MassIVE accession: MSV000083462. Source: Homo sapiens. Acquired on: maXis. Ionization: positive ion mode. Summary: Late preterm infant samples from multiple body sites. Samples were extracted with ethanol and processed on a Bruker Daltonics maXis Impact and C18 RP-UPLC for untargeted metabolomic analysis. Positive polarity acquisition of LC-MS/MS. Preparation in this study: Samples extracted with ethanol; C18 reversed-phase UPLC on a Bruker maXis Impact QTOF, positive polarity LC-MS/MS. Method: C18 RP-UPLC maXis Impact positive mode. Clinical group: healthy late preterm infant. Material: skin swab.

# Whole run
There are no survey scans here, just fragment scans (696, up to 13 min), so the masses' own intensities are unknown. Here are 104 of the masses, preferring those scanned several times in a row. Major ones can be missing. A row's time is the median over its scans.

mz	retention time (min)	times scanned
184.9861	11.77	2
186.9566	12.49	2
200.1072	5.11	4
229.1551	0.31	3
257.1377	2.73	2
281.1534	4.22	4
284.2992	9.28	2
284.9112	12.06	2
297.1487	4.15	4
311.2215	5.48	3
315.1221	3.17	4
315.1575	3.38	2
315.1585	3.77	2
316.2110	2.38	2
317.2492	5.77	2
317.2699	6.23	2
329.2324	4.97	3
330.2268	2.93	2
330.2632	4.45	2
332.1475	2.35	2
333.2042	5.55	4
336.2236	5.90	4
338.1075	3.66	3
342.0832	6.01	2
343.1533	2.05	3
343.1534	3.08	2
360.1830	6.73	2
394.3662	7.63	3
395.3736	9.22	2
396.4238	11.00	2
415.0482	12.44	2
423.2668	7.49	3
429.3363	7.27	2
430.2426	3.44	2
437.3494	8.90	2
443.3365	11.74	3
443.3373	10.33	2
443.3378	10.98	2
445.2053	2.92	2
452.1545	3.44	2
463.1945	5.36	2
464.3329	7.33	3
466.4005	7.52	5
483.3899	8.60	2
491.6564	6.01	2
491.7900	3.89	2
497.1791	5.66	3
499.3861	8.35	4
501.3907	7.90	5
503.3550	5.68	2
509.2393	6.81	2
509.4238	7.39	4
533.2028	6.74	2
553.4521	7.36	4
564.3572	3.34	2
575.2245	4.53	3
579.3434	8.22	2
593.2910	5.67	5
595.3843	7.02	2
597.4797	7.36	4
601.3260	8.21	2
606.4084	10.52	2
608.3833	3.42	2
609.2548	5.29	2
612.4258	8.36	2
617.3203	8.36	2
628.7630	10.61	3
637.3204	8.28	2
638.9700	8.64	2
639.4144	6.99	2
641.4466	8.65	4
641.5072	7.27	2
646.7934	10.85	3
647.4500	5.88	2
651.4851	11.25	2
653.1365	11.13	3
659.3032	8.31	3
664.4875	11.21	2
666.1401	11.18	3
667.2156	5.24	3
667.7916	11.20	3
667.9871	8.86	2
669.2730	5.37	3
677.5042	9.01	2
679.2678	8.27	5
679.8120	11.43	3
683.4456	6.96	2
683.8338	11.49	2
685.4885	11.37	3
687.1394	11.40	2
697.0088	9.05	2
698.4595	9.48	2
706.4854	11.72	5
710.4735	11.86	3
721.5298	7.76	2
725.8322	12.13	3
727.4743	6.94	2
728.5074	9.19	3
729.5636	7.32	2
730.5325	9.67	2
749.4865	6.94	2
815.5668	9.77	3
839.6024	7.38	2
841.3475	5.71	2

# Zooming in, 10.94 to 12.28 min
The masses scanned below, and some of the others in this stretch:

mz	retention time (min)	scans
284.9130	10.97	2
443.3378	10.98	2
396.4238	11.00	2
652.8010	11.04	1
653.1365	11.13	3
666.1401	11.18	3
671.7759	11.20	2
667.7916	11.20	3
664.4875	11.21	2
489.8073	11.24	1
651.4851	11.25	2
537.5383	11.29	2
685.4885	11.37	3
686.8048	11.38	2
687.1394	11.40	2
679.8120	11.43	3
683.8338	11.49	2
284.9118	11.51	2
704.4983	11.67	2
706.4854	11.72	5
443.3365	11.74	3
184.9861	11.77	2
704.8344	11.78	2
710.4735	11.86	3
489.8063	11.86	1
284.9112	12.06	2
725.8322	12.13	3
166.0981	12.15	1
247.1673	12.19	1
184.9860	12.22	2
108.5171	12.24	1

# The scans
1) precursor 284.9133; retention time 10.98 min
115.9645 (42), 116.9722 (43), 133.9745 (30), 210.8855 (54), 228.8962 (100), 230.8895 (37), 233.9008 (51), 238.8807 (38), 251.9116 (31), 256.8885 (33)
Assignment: Likely inorganic or metal-containing ion.

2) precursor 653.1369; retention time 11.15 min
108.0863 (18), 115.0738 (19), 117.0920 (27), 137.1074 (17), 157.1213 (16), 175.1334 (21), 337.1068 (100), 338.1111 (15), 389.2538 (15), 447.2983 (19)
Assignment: Low-mass fragments fit 137.1074 C8H13N2+.

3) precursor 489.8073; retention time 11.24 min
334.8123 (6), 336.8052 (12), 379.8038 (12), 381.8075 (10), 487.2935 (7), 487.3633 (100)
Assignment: Likely inorganic or metal-containing ion.

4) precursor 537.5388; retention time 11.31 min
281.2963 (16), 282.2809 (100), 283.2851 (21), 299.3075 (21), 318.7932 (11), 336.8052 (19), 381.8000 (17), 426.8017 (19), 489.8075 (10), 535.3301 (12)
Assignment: [M+H]+ of C34H68N2O2; a weak lead is N-[2-(hexadecanoylamino)ethyl]hexadecanamide, CCCCCCCCCCCCCCCC(=O)NCCNC(=O)CCCCCCCCCCCCCCC or something close to it. Class: Fatty Acyls.
Peak formulas, by exact mass:
- m/z 281.2963 C18H37N2+
- m/z 282.2809 C18H36NO+
- m/z 299.3075 C18H39N2O+

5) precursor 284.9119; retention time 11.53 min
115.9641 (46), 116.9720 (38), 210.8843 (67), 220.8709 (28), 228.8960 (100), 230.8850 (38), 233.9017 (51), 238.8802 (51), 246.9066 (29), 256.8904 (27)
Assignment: Likely inorganic or metal-containing ion.

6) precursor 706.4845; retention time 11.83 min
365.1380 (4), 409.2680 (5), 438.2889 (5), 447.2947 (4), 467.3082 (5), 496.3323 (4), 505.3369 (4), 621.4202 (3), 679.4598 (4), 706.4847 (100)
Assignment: Formula candidates: C40H69NO7P+, score 0.16.

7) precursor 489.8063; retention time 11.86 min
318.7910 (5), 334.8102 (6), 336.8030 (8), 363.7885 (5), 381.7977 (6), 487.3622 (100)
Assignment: Likely inorganic or metal-containing ion.

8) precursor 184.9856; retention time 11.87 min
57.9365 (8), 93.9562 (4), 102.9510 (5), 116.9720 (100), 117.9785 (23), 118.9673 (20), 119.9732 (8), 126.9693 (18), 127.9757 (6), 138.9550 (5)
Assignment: Likely inorganic or metal-containing ion.

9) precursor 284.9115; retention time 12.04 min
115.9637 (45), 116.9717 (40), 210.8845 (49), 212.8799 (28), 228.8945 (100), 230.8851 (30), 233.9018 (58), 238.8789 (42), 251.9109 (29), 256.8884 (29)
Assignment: Likely inorganic or metal-containing ion.

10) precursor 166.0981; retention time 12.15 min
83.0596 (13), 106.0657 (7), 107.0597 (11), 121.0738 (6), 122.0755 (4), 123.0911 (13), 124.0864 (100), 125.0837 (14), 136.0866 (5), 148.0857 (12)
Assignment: C8H12N3O+; most likely C8H11N3O as [M+H]+. No structure assigned.
Peak formulas, by exact mass:
- m/z 83.0596 C4H7N2+
- m/z 106.0657 C7H8N+
- m/z 107.0597 C6H7N2+
- m/z 121.0738 C7H9N2+
- m/z 123.0911 C7H11N2+
- m/z 124.0864 C6H10N3+
- m/z 136.0866 C7H10N3+
- m/z 148.0857 C8H10N3+
Ranked candidates for C8H11N3O [M+H]+:
- N-(2,5-dimethylpyrimidin-4-yl)acetamide, CC(=O)Nc1nc(C)ncc1C (in silico) (9%)
- CC(=O)Nc1cnc(C)nc1C (in silico) (4%)
- CC(=O)Nc1nc(C)cnc1C (in silico) (4%)
- something else (83%)

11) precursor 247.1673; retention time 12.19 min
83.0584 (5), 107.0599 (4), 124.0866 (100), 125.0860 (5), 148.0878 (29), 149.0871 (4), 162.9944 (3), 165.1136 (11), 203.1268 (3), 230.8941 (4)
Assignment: Best ion formula, uncertain: C12H19N6+.
Peak formulas, by exact mass:
- m/z 83.0584 C4H7N2+
- m/z 124.0866 C6H10N3+
- m/z 148.0878 C8H10N3+
- m/z 165.1136 C8H13N4+

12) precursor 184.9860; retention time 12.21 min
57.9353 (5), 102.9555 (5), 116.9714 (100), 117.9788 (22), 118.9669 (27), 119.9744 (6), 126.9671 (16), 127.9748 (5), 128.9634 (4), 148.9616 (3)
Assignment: Likely inorganic or metal-containing ion.

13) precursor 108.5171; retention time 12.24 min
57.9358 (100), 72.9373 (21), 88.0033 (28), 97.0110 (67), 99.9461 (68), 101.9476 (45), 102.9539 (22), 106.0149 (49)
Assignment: Likely inorganic or metal-containing ion. A better scan would help confirm this.

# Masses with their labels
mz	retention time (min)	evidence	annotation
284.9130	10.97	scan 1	probably an inorganic or metal-containing ion
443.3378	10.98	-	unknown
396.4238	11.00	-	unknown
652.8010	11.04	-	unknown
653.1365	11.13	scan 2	unknown
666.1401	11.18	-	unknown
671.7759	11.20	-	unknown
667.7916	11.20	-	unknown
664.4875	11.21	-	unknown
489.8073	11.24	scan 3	probably an inorganic or metal-containing ion
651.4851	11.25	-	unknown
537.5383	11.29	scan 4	tentatively N-[2-(hexadecanoylamino)ethyl]hexadecanamide or an isomer, C34H68N2O2 [M+H]+, usually a lab contaminant
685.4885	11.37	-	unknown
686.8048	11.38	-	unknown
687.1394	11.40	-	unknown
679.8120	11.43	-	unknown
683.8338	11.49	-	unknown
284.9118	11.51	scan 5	probably an inorganic or metal-containing ion
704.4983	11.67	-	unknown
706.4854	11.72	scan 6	unknown
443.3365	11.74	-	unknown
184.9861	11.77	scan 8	probably an inorganic or metal-containing ion
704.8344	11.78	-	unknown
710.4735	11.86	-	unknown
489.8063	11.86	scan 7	probably an inorganic or metal-containing ion
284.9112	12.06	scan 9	probably an inorganic or metal-containing ion
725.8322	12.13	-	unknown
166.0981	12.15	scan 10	probably C8H11N3O [M+H]+
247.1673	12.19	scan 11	tentatively C12H19N6+
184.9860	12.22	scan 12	probably an inorganic or metal-containing ion
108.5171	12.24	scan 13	probably an inorganic or metal-containing ion